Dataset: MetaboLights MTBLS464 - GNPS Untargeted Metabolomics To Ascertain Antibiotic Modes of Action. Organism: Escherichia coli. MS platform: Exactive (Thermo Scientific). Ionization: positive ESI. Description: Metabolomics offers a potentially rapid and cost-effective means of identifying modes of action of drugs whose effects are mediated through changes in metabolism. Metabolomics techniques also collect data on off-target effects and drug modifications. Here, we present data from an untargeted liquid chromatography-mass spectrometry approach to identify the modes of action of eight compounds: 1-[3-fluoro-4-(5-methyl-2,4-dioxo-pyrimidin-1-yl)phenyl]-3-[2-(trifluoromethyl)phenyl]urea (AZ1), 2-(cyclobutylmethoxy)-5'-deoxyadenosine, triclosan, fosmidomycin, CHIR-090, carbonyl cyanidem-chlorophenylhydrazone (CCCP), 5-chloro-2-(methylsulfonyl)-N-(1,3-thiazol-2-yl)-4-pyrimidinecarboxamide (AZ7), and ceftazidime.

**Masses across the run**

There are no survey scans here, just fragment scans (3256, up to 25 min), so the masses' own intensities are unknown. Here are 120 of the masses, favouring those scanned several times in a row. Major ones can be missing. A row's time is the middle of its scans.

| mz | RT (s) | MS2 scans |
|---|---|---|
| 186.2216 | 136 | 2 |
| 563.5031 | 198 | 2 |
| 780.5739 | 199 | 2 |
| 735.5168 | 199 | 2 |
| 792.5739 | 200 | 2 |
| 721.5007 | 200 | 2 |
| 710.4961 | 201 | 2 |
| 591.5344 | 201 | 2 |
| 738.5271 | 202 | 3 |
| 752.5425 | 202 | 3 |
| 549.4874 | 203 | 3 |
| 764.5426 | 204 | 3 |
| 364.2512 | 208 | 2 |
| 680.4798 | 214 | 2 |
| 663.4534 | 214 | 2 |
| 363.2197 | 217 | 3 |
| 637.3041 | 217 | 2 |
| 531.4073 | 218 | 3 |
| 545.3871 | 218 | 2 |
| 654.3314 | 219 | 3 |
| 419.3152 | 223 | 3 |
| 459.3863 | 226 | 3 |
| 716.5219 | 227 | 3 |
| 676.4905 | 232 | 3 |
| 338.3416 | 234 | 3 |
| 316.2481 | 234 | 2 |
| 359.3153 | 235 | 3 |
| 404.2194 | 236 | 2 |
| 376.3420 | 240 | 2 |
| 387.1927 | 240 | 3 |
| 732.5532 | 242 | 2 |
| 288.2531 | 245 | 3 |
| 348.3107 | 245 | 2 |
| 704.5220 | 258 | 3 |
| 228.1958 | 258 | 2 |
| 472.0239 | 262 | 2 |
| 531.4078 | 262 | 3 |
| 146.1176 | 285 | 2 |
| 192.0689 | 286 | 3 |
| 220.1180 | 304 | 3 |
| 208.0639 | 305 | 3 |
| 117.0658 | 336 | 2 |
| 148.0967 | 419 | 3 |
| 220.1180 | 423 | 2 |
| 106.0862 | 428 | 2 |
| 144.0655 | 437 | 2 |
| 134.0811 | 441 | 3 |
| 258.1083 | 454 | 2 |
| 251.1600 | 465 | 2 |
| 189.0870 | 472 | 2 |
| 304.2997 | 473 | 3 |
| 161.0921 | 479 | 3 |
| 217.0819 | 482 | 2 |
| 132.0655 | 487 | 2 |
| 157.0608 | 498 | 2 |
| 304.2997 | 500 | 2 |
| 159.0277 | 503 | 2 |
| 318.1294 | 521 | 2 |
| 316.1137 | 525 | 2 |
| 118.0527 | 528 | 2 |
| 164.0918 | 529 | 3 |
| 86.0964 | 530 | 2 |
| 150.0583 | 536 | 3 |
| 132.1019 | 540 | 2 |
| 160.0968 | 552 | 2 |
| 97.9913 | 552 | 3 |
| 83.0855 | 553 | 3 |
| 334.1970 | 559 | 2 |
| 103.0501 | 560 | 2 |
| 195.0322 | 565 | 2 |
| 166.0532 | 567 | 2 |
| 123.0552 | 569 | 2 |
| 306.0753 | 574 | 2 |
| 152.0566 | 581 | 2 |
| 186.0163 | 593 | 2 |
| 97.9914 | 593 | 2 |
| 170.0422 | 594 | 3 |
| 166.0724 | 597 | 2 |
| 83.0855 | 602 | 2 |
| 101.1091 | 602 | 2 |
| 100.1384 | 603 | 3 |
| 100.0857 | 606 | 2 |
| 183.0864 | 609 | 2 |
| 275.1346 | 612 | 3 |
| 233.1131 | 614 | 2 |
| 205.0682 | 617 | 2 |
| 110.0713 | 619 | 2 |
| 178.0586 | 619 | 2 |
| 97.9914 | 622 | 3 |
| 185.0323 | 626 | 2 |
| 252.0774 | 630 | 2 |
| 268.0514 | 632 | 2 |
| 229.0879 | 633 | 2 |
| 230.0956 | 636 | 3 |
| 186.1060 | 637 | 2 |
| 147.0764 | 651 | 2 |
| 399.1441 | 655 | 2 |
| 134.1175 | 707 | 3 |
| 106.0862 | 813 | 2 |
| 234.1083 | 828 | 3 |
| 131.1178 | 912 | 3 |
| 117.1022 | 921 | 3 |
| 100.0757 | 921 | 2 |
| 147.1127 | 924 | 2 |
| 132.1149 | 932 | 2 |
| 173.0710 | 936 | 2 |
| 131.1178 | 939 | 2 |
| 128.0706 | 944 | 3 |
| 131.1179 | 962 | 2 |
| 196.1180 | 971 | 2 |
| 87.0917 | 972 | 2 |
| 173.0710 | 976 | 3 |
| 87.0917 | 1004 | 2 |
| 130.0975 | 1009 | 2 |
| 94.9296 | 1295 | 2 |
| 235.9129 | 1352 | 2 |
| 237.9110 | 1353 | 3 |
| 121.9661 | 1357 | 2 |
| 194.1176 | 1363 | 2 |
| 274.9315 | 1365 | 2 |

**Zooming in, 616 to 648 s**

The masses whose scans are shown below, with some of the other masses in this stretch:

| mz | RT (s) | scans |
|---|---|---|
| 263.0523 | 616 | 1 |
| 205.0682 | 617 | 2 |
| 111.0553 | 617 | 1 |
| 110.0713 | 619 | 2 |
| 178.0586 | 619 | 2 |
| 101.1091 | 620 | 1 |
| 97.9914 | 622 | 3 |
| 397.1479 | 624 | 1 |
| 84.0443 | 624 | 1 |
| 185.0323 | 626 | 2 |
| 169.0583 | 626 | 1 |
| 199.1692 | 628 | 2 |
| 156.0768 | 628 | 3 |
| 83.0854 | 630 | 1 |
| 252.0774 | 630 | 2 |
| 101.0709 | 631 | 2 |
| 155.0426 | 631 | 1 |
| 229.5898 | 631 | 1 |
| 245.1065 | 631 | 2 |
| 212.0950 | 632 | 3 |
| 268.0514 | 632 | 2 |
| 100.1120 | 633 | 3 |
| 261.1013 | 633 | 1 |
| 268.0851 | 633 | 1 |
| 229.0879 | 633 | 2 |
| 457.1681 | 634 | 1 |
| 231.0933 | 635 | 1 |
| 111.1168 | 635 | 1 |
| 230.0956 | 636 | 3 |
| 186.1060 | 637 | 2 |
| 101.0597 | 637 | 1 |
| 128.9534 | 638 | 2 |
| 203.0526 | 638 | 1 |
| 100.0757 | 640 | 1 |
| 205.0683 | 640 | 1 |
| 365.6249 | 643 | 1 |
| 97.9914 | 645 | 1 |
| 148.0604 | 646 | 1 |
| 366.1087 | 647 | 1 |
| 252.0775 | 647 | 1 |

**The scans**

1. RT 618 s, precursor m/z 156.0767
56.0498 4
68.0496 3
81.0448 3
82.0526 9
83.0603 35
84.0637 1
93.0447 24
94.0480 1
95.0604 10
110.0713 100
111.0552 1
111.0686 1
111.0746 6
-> Neutral formula C6H9N3O2 ([M+H]+); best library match histidine, SMILES NC(Cc1c[nH]cn1)C(=O)O. Class: Organic acids and derivatives / Carboxylic acids and derivatives.
Peaks:
- 111.0552 C5H7N2O+ (CH3NO lost)
- 110.0713 C5H8N3+ histidine immonium
- 95.0604 C5H7N2+ (CH3NO2 lost)
- 93.0447 C5H5N2+ (CH5NO2 lost)
- 83.0603 C4H7N2+ from *Cc1c[nH]cn1
- 81.0448 C4H5N2+ from *Cc1c[nH]cn1
- 68.0496 C4H6N+ (C2H4N2O2 lost)
- 56.0498 C3H6N+

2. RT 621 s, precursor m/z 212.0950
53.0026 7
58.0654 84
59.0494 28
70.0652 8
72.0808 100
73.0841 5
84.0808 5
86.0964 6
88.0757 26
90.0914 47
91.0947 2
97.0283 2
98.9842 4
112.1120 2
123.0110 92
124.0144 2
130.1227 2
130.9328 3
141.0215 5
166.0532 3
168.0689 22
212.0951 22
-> Ion formula C7H18NO4S+; adduct and structure open. Class: Organic sulfonic acids and derivatives.
Peaks:
- 212.0951 C7H18NO4S+ (precursor)
- 168.0689 C5H14NO3S+ (C2H4O lost)
- 141.0215 C3H9O4S+ (C4H9N lost)
- 123.0110 C3H7O3S+ (C4H11NO lost)
- 90.0914 C4H12NO+
- 88.0757 C4H10NO+
- 86.0964 C5H12N+
- 84.0808 C5H10N+
- 72.0808 C4H10N+
- 70.0652 C4H8N+
- 59.0494 C3H7O+
- 58.0654 C3H8N+
- 53.0026 C3HO+

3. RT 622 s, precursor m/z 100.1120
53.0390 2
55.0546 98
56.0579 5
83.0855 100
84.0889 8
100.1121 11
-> Ion formula C6H14N+; adduct and structure open. Class: Organonitrogen compounds.
Peaks:
- 100.1121 C6H14N+ (precursor)
- 83.0855 C6H11+ (NH3 lost)
- 55.0546 C4H7+ (C2H7N lost)

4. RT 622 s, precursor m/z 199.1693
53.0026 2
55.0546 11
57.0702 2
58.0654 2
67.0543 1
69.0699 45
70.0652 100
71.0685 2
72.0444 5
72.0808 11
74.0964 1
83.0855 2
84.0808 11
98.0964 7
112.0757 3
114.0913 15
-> Small ions: 69.0699 C5H9+, 55.0546 C4H7+.

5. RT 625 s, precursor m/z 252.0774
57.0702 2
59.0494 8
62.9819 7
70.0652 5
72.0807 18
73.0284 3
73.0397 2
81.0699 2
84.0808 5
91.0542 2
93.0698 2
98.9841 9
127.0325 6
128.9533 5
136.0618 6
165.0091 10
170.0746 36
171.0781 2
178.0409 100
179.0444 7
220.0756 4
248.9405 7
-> Tentatively Ergothioneine, C[N+](C)(C)C(Cc1cnc([S-])[nH]1)C(=O)O (C9H15N3O2S, [M+Na]+). Class: Carboxylic acids and derivatives. This ion alone may not settle the call.
Peaks:
- 178.0409 C6H9N3NaS+ (C3H6O2 lost)
- 170.0746 C7H12N3S+ (C2H3NaO2 lost)
- 165.0091 C5H6N2NaOS+ (C4H9NO lost)
- 127.0325 C5H7N2S+
- 84.0808 C5H10N+
- 72.0807 C4H10N+
- 70.0652 C4H8N+
- 59.0494 C3H7O+

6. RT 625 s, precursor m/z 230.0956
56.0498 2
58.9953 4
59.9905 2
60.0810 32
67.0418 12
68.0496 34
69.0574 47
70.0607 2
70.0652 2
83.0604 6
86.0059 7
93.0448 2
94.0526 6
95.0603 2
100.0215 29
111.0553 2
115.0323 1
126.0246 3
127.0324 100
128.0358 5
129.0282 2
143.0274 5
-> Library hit: Ergothioneine; C9H15N3O2S; [M+H]+; C[N+](C)(C)C(Cc1c[nH]c(=S)[nH]1)C(=O)[O-]. Class: Carboxylic acids and derivatives.
Peaks:
- 143.0274 C5H7N2OS+ (C4H9NO lost)
- 127.0324 C5H7N2S+
- 115.0323 C4H7N2S+ from *Cc1c[nH]c(=S)[nH]1
- 100.0215 C4H6NS+
- 95.0603 C5H7N2+
- 93.0448 C5H5N2+
- 86.0059 C3H4NS+
- 83.0604 C4H7N2+
- 68.0496 C4H6N+
- 60.0810 C3H10N+ protonated trimethylamine
- 59.9905 CH2NS+
- 58.9953 C2H3S+
- 56.0498 C3H6N+

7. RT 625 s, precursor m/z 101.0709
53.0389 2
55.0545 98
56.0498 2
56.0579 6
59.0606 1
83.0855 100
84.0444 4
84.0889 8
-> Ion formula probably C4H9N2O+.

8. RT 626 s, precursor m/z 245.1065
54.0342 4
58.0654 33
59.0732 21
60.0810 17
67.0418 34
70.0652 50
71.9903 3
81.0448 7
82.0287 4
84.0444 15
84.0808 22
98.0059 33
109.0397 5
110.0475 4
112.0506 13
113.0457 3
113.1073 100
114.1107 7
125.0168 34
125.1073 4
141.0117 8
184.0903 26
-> Ranked ion formulas (unconfirmed): C9H17N4O2S+ 0.57. If right, neutral C9H16N4O2S, [M+H]+. Assuming C9H17N4O2S+: fragment formulas: 184.0903 C8H14N3S+, 141.0117 C5H5N2OS+, 125.1073 C7H13N2+, 125.0168 C5H5N2S+, 113.1073 C6H13N2+, 112.0506 C4H6N3O+, 109.0397 C5H5N2O+, 98.0059 C4H4NS+, 84.0808 C5H10N+, 84.0444 C4H6NO+, 81.0448 C4H5N2+, 70.0652 C4H8N+, 60.0810 C3H10N+, 58.0654 C3H8N+, 54.0342 C3H4N+.

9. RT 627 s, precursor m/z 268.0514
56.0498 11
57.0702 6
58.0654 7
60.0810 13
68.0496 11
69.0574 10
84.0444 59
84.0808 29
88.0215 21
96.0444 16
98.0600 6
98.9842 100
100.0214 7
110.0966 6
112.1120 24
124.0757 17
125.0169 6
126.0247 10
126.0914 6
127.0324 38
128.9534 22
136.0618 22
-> Elutes with scan 6, and together they fit one molecule, C9H15N3O2S, as [M+H]+ there and [M+K]+ here. Tentatively Ergothioneine, C[N+](C)(C)C(Cc1cnc([S-])[nH]1)C(=O)O (C9H15N3O2S, [M+K]+). This ion alone may not settle the call.
Peaks:
- 127.0324 C5H7N2S+
- 126.0914 C7H12NO+
- 126.0247 C5H6N2S+•
- 125.0169 C5H5N2S+
- 124.0757 C7H10NO+
- 112.1120 C7H14N+
- 110.0966 C7H12N+
- 100.0214 C4H6NS+
- 98.9842 C2H4KO2+
- 98.0600 C5H8NO+
- 96.0444 C5H6NO+
- 88.0215 C3H6NS+
- 84.0808 C5H10N+
- 84.0444 C4H6NO+
- 68.0496 C4H6N+
- 60.0810 C3H10N+
- 58.0654 C3H8N+
- 57.0702 C4H9+
- 56.0498 C3H6N+

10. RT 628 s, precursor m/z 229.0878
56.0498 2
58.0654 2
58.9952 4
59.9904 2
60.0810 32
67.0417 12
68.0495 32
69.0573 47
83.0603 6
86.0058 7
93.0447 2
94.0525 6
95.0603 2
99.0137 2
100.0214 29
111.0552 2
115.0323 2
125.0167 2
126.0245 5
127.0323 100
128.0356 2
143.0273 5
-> No annotation.

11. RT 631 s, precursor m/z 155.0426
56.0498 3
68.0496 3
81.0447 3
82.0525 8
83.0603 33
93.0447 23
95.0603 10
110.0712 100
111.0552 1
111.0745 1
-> Ion formula C4H8N2NaO3+; adduct and structure open. Some main peaks are unassigned, so the spectrum may be mixed.

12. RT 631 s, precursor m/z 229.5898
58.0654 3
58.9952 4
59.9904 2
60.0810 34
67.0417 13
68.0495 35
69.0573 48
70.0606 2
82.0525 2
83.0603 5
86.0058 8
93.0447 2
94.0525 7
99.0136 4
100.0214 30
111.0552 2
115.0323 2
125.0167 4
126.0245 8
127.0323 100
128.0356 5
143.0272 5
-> No annotation.

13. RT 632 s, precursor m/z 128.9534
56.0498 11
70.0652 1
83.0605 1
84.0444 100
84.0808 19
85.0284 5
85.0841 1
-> Not annotated.

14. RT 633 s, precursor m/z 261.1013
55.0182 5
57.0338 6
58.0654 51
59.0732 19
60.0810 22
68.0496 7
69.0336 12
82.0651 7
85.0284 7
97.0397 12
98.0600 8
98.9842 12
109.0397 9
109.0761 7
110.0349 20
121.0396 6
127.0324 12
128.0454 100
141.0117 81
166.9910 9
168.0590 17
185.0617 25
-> Small ions: 110.0349 C4H4N3O+, 109.0761 C6H9N2+, 109.0397 C5H5N2O+, 98.0600 C5H8NO+, 97.0397 C4H5N2O+, 85.0284 C4H5O2+, 82.0651 C5H8N+, 69.0336 C4H5O+, 68.0496 C4H6N+, 60.0810 C3H10N+, 58.0654 C3H8N+, 57.0338 C3H5O+, 55.0182 C3H3O+. Ranked ion formulas (unconfirmed): C9H17N4O3S+ 0.43.

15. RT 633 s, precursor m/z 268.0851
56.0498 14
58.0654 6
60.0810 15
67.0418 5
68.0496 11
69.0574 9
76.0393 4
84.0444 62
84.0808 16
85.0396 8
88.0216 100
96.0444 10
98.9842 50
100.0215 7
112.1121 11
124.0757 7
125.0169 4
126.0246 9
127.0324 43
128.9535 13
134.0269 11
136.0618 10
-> Likely S-Ribosyl-homocysteine, NC(CCSCC1OC(O)C(O)C1O)C(=O)O or a close isomer (C9H17NO6S, [M+H]+).
Peaks:
- 134.0269 C4H8NO2S+
- 124.0757 C7H10NO+
- 112.1121 C7H14N+
- 100.0215 C4H6NS+
- 96.0444 C5H6NO+
- 88.0216 C3H6NS+
- 84.0808 C5H10N+
- 84.0444 C4H6NO+
- 68.0496 C4H6N+
- 60.0810 C3H10N+
- 58.0654 C3H8N+
- 56.0498 C3H6N+

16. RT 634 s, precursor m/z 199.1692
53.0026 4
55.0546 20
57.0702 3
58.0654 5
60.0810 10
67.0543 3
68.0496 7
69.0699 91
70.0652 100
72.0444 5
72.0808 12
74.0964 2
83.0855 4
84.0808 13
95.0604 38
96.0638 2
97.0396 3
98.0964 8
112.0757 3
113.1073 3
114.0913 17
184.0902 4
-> Small ions: 69.0699 C5H9+, 55.0546 C4H7+.

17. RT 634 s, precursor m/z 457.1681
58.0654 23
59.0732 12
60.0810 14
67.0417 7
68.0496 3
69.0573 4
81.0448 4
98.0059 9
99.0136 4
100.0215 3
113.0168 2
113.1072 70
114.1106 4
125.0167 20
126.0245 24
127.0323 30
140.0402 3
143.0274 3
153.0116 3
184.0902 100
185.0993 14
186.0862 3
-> Ion formula probably C18H29N6O4S2+.
Peaks:
- 184.0902 C8H14N3S+
- 127.0323 C5H7N2S+
- 126.0245 C5H6N2S+•
- 125.0167 C5H5N2S+
- 113.1072 C6H13N2+
- 98.0059 C4H4NS+
- 60.0810 C3H10N+
- 58.0654 C3H8N+
Structure candidates for C18H28N6O4S2 [M+H]+, most likely first:
- 0.21 CN(C)C(Cc1ncn(C)c1SSc1c(CC(C(=O)O)N(C)C)ncn1C)C(=O)O
- 0.79 something else

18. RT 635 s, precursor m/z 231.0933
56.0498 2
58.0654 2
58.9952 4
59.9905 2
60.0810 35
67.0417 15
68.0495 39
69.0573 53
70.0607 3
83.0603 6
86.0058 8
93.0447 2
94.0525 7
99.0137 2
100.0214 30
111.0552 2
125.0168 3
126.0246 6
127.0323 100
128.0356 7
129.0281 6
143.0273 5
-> Small ions: 68.0495 C4H6N+.

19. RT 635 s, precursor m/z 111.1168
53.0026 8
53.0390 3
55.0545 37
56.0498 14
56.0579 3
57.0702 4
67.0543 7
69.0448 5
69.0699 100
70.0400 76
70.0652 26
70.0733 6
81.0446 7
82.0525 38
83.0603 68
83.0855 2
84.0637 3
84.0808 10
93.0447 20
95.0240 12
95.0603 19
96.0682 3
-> Precursor loses C3H6 to 69.0699, C4H8 to 55.0545. Small ions: 69.0699 C5H9+, 67.0543 C5H7+, 55.0545 C4H7+.

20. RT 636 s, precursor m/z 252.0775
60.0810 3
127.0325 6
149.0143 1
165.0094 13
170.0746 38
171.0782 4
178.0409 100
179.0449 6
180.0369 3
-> Tentatively Ergothioneine, C[N+](C)(C)C(Cc1cnc([S-])[nH]1)C(=O)O (C9H15N3O2S, [M+Na]+). Class: Carboxylic acids and derivatives. This ion alone may not settle the call.
Peaks:
- 178.0409 C6H9N3NaS+ (C3H6O2 lost)
- 170.0746 C7H12N3S+ (C2H3NaO2 lost)
- 165.0094 C5H6N2NaOS+ (C4H9NO lost)
- 127.0325 C5H7N2S+

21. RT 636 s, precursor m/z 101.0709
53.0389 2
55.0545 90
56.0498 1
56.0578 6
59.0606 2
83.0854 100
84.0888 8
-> Ion formula probably C4H9N2O+.

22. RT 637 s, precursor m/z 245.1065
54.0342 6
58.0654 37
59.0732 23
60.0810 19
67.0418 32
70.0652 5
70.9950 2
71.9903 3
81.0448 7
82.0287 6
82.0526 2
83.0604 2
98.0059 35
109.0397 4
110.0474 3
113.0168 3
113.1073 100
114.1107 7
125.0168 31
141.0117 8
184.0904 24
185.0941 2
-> Ranked ion formulas (unconfirmed): C9H17N4O2S+ 0.52. If right, neutral C9H16N4O2S, [M+H]+. Assuming C9H17N4O2S+: fragment formulas: 184.0904 C8H14N3S+, 141.0117 C5H5N2OS+, 125.0168 C5H5N2S+, 113.1073 C6H13N2+, 109.0397 C5H5N2O+, 98.0059 C4H4NS+, 82.0287 C4H4NO+, 81.0448 C4H5N2+, 70.0652 C4H8N+, 60.0810 C3H10N+, 58.0654 C3H8N+, 54.0342 C3H4N+.

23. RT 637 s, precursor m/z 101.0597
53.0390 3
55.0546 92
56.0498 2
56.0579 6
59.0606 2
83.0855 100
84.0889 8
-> Ion C5H9O2+, likely [M+H]+ of C5H8O2; structure open.

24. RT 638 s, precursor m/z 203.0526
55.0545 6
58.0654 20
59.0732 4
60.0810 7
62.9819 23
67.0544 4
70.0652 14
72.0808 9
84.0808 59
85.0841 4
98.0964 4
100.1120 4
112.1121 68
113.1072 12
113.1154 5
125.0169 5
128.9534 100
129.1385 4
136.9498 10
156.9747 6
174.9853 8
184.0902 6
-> Not annotated.

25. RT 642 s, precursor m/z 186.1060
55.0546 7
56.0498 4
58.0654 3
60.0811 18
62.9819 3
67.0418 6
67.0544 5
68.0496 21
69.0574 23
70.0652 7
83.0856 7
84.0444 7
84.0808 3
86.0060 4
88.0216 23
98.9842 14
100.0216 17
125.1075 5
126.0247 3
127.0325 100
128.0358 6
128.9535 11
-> Ion formula probably C8H16N3S+. May be an in-source fragment.
Peaks:
- 127.0325 C5H7N2S+ (C3H9N lost)
- 125.1075 C7H13N2+ (CH3NS lost)
- 100.0216 C4H6NS+ (C4H10N2 lost)
- 88.0216 C3H6NS+ (C5H10N2 lost)
- 86.0060 C3H4NS+
- 83.0856 C6H11+
- 70.0652 C4H8N+
- 68.0496 C4H6N+
- 67.0544 C5H7+
- 60.0811 C3H10N+
- 55.0546 C4H7+

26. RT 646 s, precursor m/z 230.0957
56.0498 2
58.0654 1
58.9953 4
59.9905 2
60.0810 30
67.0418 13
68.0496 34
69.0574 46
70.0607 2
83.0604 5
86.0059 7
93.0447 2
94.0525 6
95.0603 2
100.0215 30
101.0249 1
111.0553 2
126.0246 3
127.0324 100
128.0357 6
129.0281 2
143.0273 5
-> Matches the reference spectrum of Ergothioneine. Formula C9H15N3O2S, ion [M+H]+, structure C[N+](C)(C)C(Cc1c[nH]c(=S)[nH]1)C(=O)[O-]. (Organic acids and derivatives > Carboxylic acids and derivatives).
Peaks:
- 143.0273 C5H7N2OS+ (C4H9NO lost)
- 127.0324 C5H7N2S+
- 100.0215 C4H6NS+
- 95.0603 C5H7N2+
- 93.0447 C5H5N2+
- 86.0059 C3H4NS+
- 83.0604 C4H7N2+
- 68.0496 C4H6N+
- 60.0810 C3H10N+ protonated trimethylamine
- 59.9905 CH2NS+
- 58.9953 C2H3S+
- 58.0654 C3H8N+
- 56.0498 C3H6N+

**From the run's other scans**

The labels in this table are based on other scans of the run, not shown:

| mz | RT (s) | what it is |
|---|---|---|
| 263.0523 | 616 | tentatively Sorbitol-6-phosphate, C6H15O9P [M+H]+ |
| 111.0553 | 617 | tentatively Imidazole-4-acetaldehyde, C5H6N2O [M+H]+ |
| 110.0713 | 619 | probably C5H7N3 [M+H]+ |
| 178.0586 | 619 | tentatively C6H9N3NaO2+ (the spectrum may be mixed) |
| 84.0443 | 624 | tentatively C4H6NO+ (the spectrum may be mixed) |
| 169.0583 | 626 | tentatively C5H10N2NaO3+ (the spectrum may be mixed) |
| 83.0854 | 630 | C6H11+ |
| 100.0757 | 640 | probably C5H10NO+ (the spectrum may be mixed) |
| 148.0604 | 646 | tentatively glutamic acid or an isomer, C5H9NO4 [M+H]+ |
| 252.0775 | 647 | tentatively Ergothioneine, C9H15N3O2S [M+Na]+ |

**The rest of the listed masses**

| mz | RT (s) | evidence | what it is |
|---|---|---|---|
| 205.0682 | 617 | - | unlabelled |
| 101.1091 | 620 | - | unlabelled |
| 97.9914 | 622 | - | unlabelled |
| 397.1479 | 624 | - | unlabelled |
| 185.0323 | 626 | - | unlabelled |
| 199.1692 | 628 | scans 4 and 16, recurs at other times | unlabelled (perhaps background, or a peak's tail) |
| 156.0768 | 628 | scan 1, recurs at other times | putatively histidine, C6H9N3O2 [M+H]+ (perhaps background, or a peak's tail) |
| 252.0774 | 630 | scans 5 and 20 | tentatively Ergothioneine, C9H15N3O2S [M+Na]+ |
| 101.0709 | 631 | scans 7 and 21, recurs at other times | tentatively C4H9N2O+ (perhaps background, or a peak's tail) |
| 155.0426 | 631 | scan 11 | probably C4H8N2NaO3+ (the spectrum may be mixed) |
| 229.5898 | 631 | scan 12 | unlabelled |
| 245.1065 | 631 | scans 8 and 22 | unlabelled |
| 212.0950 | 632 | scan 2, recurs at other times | C7H18NO4S+ (perhaps background, or a peak's tail) |
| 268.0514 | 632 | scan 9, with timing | probably [M+K]+ of the molecule that gives 230.0956 (putatively Ergothioneine) |
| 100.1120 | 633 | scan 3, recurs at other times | C6H14N+ (perhaps background, or a peak's tail) |
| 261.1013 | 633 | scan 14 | unlabelled |
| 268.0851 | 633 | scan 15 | likely S-Ribosyl-homocysteine or an isomer, C9H17NO6S [M+H]+ |
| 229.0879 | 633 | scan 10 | unlabelled |
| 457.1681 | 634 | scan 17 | tentatively C18H29N6O4S2+ |
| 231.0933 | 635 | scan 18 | unlabelled |
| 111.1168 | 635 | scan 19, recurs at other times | unlabelled (perhaps background, or a peak's tail) |
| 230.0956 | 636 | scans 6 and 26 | putatively Ergothioneine, C9H15N3O2S [M+H]+ |
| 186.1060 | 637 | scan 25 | tentatively C8H16N3S+ |
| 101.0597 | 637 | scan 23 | probably C5H8O2 [M+H]+ |
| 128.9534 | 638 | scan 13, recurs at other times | unlabelled (perhaps background, or a peak's tail) |
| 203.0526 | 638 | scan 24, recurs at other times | unlabelled (perhaps background, or a peak's tail) |
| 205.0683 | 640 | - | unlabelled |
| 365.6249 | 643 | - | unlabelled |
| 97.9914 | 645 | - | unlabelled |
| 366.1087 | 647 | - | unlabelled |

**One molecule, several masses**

- At 636 s, 2 masses probably come from one molecule, putatively Ergothioneine (C9H15N3O2S): 230.0956 [M+H]+ and 268.0514 [M+K]+.